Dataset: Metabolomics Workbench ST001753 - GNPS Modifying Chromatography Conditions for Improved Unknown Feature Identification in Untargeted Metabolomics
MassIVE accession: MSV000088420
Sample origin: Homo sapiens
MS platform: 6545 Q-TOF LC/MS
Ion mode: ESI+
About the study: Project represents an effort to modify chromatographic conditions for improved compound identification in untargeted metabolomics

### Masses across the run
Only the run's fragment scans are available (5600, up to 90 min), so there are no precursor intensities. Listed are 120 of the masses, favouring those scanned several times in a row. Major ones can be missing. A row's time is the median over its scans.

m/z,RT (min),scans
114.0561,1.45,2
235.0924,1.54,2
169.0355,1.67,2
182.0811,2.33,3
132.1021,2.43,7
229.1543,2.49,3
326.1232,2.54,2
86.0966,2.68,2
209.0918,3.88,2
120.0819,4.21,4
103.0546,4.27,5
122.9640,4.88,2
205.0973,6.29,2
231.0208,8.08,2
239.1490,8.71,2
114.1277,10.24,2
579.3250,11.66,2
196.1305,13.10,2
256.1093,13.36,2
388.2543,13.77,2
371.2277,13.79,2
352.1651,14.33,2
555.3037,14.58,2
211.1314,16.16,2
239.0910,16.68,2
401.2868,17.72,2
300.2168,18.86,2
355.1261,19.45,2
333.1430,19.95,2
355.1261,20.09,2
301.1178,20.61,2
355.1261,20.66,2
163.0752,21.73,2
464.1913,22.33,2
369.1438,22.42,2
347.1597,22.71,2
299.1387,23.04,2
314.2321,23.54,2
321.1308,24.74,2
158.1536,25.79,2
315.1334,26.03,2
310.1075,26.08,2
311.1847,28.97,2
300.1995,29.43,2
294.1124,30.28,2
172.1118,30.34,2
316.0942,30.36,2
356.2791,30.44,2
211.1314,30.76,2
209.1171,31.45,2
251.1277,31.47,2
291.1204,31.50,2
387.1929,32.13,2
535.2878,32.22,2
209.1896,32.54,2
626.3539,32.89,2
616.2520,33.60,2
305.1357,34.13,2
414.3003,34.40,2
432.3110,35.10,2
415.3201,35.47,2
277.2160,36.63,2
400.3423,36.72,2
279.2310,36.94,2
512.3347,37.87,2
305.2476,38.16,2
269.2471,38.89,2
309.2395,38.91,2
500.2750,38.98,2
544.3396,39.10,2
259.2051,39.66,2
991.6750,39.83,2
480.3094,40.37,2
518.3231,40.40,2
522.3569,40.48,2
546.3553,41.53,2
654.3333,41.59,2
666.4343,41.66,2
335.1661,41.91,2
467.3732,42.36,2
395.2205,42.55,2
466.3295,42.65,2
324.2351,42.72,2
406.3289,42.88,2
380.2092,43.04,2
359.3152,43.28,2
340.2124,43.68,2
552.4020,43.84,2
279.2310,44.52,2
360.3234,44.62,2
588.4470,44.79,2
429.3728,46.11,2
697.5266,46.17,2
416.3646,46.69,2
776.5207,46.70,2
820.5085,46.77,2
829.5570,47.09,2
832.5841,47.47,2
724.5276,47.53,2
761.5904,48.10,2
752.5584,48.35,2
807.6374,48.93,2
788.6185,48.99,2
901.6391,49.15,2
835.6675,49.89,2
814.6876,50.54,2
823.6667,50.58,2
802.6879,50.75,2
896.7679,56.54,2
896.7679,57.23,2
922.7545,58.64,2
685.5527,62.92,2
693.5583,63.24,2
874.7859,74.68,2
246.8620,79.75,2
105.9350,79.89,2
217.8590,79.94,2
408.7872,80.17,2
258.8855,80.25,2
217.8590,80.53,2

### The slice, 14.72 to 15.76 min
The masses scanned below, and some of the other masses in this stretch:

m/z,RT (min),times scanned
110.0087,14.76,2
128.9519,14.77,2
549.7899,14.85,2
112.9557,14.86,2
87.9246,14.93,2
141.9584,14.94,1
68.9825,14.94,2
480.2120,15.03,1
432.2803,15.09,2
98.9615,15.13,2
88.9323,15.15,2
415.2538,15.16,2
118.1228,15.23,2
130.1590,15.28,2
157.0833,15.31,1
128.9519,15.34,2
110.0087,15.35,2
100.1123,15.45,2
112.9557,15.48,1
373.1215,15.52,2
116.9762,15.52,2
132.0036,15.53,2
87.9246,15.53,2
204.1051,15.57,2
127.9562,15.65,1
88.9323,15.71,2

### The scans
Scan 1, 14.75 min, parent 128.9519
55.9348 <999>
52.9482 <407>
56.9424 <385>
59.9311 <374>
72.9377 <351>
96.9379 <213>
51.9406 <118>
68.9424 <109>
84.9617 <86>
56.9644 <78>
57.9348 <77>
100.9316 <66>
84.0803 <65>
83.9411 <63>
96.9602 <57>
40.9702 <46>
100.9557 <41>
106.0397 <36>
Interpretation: Likely inorganic or metal-containing ion. Confidence 0.80.

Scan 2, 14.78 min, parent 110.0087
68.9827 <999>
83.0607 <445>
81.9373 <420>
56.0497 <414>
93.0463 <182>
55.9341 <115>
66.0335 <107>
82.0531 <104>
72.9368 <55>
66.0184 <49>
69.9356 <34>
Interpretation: Likely inorganic or metal-containing ion. This scan alone may not settle the call. Confidence 0.78.

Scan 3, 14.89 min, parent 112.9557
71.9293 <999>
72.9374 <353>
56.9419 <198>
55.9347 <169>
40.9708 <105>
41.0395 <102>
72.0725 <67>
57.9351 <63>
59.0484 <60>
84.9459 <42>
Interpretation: Likely inorganic or metal-containing ion. Confidence 0.80.

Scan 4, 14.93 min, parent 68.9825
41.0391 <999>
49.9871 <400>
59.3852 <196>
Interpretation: Likely inorganic or metal-containing ion. This scan alone may not settle the call. Confidence 0.77.

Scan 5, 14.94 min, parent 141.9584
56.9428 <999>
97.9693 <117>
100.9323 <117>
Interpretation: Likely inorganic or metal-containing ion. Confidence 0.80.

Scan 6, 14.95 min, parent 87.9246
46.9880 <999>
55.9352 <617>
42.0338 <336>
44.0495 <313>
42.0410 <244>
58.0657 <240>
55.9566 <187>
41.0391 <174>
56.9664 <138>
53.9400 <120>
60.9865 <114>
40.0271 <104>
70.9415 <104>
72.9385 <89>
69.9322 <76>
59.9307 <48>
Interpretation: Likely inorganic or metal-containing ion. Confidence 0.80.

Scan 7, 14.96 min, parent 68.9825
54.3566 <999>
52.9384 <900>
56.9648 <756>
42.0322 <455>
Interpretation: Likely inorganic or metal-containing ion. Confidence 0.80.

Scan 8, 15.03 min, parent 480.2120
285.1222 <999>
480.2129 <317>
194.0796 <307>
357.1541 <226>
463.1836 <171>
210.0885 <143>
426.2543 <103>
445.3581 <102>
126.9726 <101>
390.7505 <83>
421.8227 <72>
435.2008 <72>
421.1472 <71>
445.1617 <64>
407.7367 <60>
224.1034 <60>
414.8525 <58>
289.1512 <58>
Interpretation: C26H30N3O6+; most likely C26H29N3O6 as [M+H]+. No structure assigned. This scan alone may not settle the call. Confidence 0.80.
Possible structures for C26H29N3O6 [M+H]+ (probability): C=CC1=C(C)C(=Cc2[nH]c(Cc3[nH]c(C=O)c(C)c3CCC(=O)O)c(CCC(=O)O)c2C)NC1=O: 0.09; C=CC1=C(C)C(=O)NC1=Cc1[nH]c(Cc2[nH]c(C=O)c(C)c2CCC(=O)O)c(CCC(=O)O)c1C: 0.07; other: 0.84
Annotated peaks: m/z 194.0796 C10H12NO3+; m/z 224.1034 C10H14N3O3+; m/z 285.1222 C16H17N2O3+; m/z 463.1836 C26H27N2O6+ (NH3 lost); m/z 480.2129 C26H30N3O6+ precursor

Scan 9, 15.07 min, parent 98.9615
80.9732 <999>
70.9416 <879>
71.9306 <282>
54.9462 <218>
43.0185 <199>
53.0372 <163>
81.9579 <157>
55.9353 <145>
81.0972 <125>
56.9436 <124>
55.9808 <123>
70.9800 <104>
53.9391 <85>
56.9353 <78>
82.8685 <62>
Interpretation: Likely inorganic or metal-containing ion. Confidence 0.80.

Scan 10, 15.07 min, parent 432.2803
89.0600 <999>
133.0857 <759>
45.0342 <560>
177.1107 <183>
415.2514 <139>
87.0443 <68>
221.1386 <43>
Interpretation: [M+NH4]+ of C18H38O10, probably Nonaethylene glycol, OCCOCCOCCOCCOCCOCCOCCOCCOCCO. Confidence 0.86. Likely class: Organooxygen compounds.
Possible structures for C18H38O10 [M+NH4]+ (probability): Nonaethylene glycol, OCCOCCOCCOCCOCCOCCOCCOCCOCCO: 0.86; other: 0.14
Annotated peaks: m/z 45.0342 C2H5O+; m/z 87.0443 C4H7O2+; m/z 89.0600 C4H9O2+ (piece *CCOCCO); m/z 133.0857 C6H13O3+ (piece *CCOCCOCCO); m/z 177.1107 C8H17O4+ (piece *CCOCCOCCOCCO); m/z 221.1386 C10H21O5+ (piece *CCOCCOCCOCCOCCO); m/z 415.2514 C18H39O10+ (NH3 lost)

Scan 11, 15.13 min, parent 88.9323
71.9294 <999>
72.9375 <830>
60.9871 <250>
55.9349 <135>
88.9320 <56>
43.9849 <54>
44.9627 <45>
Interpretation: Likely inorganic or metal-containing ion. Confidence 0.80.

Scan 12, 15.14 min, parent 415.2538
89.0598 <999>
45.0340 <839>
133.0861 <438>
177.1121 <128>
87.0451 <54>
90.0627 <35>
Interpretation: Appears at about the same time as scan 10, and the two masses fit one molecule, C18H38O10, as [M+NH4]+ there and [M+H]+ here. [M+H]+ of C18H38O10, probably Nonaethylene glycol, OCCOCCOCCOCCOCCOCCOCCOCCOCCO. Confidence 0.72. Likely class: Organooxygen compounds.
Possible structures for C18H38O10 [M+H]+ (probability): Nonaethylene glycol, OCCOCCOCCOCCOCCOCCOCCOCCOCCO: 0.72; other: 0.28
Annotated peaks: m/z 45.0340 C2H5O+; m/z 87.0451 C4H7O2+; m/z 89.0598 C4H9O2+ (piece *CCOCCO); m/z 133.0861 C6H13O3+ (piece *CCOCCOCCO); m/z 177.1121 C8H17O4+ (piece *CCOCCOCCOCCO)

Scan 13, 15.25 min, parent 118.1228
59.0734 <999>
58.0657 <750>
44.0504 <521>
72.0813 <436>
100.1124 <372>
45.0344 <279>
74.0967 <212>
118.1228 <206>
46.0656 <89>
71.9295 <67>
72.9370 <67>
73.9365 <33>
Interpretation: [M+H]+ of C6H15NO, probably N,N-Diethylethanolamine, CCN(CC)CCO. Confidence 0.80.
Possible structures for C6H15NO [M+H]+ (probability): N,N-Diethylethanolamine, CCN(CC)CCO: 0.80; other: 0.20
Annotated peaks: m/z 44.0504 C2H6N+ (C4H10O lost); m/z 45.0344 C2H5O+ (C4H11N lost); m/z 46.0656 C2H8N+ (C4H8O lost); m/z 58.0657 C3H8N+ (C3H8O lost); m/z 72.0813 C4H10N+ (C2H6O lost); m/z 74.0967 C4H12N+ (C2H4O lost); m/z 100.1124 C6H14N+ (H2O lost); m/z 118.1228 C6H16NO+ precursor

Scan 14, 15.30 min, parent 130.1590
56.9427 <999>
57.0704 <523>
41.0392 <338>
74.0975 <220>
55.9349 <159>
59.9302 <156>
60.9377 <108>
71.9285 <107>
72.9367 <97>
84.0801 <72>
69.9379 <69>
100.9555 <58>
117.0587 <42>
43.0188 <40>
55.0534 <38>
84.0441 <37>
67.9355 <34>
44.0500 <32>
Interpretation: Ion formula C8H20N+; adduct and structure open. May be an in-source fragment. Some main peaks are unassigned, so the spectrum may be mixed.

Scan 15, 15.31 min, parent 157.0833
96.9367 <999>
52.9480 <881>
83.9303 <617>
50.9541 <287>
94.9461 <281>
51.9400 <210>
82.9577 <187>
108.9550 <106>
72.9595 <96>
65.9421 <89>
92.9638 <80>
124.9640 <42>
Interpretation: Likely inorganic or metal-containing ion. Confidence 0.80.

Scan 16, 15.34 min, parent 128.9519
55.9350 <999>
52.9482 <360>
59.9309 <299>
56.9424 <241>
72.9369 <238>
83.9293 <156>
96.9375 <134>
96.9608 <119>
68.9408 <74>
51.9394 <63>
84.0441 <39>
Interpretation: Likely inorganic or metal-containing ion. Confidence 0.80.

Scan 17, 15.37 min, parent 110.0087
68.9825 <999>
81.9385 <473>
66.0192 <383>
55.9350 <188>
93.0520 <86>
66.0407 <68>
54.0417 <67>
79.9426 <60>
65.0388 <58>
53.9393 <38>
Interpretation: Likely inorganic or metal-containing ion. Confidence 0.80.

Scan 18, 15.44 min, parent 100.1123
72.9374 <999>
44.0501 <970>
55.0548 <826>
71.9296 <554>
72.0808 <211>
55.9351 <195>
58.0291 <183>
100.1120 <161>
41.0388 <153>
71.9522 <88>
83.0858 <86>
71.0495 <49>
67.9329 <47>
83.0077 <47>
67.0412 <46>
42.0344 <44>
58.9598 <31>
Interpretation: C6H14N+; most likely C6H13N as [M+H]+. No structure assigned. Confidence 0.97.
Possible structures for C6H13N [M+H]+ (probability): CC1CCCCN1: 0.23; 4-Methylpiperidine, CC1CCNCC1: 0.06; Hexamethyleneimine, C1CCCNCC1: 0.05; Cyclohexylamine, NC1CCCCC1: 0.05; other: 0.61
Annotated peaks: m/z 41.0388 C3H5+ (C3H9N lost); m/z 42.0344 C2H4N+ (C4H10 lost); m/z 44.0501 C2H6N+ (C4H8 lost); m/z 55.0548 C4H7+ (C2H7N lost); m/z 72.0808 C4H10N+ (C2H4 lost); m/z 83.0858 C6H11+ (NH3 lost); m/z 100.1120 C6H14N+ precursor

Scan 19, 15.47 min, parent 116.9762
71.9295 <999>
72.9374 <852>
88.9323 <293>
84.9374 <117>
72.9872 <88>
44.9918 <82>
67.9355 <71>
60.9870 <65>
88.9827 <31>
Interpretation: Likely inorganic or metal-containing ion. Confidence 0.80.

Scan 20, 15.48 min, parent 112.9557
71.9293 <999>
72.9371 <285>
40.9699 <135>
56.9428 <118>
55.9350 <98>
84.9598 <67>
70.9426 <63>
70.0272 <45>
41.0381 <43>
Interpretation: Likely inorganic or metal-containing ion. Confidence 0.80.

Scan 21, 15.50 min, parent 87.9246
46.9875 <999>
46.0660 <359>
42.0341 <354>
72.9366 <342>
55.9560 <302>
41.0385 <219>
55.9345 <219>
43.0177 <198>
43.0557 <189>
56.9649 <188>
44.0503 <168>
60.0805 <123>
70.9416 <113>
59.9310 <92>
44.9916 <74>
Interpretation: Likely inorganic or metal-containing ion. Confidence 0.80.

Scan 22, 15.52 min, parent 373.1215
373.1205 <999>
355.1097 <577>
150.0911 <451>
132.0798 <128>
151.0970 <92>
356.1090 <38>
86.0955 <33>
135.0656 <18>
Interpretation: [M+H]+ of C19H20N2O4S, probably Hydroxypioglitazone, CC(O)c1ccc(CCOc2ccc(CC3SC(=O)NC3=O)cc2)nc1. Confidence 0.83.
Possible structures for C19H20N2O4S [M+H]+ (probability): Hydroxypioglitazone, CC(O)c1ccc(CCOc2ccc(CC3SC(=O)NC3=O)cc2)nc1: 0.83; CCc1ccc(C(O)COc2ccc(CC3SC(=O)NC3=O)cc2)nc1: 0.06; other: 0.11
Annotated peaks: m/z 86.0955 C5H12N+; m/z 132.0798 C9H10N+; m/z 150.0911 C9H12NO+ (piece *CCc1ccc(C(C)O)cn1); m/z 355.1097 C19H19N2O3S+ (H2O lost); m/z 373.1205 C19H21N2O4S+ precursor

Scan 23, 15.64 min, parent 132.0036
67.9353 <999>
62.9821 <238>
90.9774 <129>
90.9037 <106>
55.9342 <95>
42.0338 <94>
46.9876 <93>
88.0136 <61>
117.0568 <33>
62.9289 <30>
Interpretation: Likely inorganic or metal-containing ion. Confidence 0.80.

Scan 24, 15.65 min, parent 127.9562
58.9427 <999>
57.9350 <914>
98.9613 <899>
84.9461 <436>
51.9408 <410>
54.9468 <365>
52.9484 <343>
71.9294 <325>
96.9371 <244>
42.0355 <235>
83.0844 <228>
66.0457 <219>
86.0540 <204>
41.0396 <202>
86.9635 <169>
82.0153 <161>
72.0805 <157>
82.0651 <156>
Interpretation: Likely inorganic or metal-containing ion. Confidence 0.80.

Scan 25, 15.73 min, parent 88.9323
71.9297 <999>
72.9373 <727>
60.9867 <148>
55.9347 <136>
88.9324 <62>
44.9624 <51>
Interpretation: Likely inorganic or metal-containing ion. Confidence 0.80.

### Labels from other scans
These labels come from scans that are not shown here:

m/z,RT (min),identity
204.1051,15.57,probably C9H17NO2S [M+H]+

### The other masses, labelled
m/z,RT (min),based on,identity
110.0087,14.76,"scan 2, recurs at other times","probably an inorganic or metal-containing ion (perhaps background, or a peak's tail)"
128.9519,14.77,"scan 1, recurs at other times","probably an inorganic or metal-containing ion (perhaps background, or a peak's tail)"
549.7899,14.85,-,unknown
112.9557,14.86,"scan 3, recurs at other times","probably an inorganic or metal-containing ion (perhaps background, or a peak's tail)"
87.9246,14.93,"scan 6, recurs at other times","probably an inorganic or metal-containing ion (perhaps background, or a peak's tail)"
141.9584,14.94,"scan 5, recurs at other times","probably an inorganic or metal-containing ion (perhaps background, or a peak's tail)"
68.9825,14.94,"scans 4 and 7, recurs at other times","probably an inorganic or metal-containing ion (perhaps background, or a peak's tail)"
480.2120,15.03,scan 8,probably C26H29N3O6 [M+H]+
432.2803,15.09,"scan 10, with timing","probably [M+NH4]+ of the molecule that gives 415.2538 (likely Nonaethylene glycol), usually a lab contaminant"
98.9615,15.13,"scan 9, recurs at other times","probably an inorganic or metal-containing ion (perhaps background, or a peak's tail)"
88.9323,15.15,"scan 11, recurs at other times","probably an inorganic or metal-containing ion (perhaps background, or a peak's tail)"
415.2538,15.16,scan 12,"likely Nonaethylene glycol, C18H38O10 [M+H]+, usually a lab contaminant"
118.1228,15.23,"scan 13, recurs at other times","likely N,N-Diethylethanolamine, C6H15NO [M+H]+, usually a lab contaminant (perhaps background, or a peak's tail)"
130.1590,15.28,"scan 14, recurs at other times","probably C8H20N+ (the spectrum may be mixed) (perhaps background, or a peak's tail)"
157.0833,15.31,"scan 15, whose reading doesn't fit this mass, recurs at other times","unknown (perhaps background, or a peak's tail)"
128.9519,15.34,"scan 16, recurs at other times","probably an inorganic or metal-containing ion (perhaps background, or a peak's tail)"
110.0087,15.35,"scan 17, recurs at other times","probably an inorganic or metal-containing ion (perhaps background, or a peak's tail)"
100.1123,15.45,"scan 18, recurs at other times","probably C6H13N [M+H]+ (perhaps background, or a peak's tail)"
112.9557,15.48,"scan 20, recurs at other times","probably an inorganic or metal-containing ion (perhaps background, or a peak's tail)"
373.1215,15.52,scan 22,"likely Hydroxypioglitazone, C19H20N2O4S [M+H]+"
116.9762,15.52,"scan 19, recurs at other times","probably an inorganic or metal-containing ion (perhaps background, or a peak's tail)"
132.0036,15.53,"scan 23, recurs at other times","probably an inorganic or metal-containing ion (perhaps background, or a peak's tail)"
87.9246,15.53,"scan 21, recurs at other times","probably an inorganic or metal-containing ion (perhaps background, or a peak's tail)"
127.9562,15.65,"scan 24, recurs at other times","probably an inorganic or metal-containing ion (perhaps background, or a peak's tail)"
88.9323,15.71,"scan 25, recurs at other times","probably an inorganic or metal-containing ion (perhaps background, or a peak's tail)"

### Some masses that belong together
- At 15.16 min, 2 masses probably come from one molecule, likely Nonaethylene glycol (C18H38O10), usually a lab contaminant: 415.2538 [M+H]+ and 432.2803 [M+NH4]+.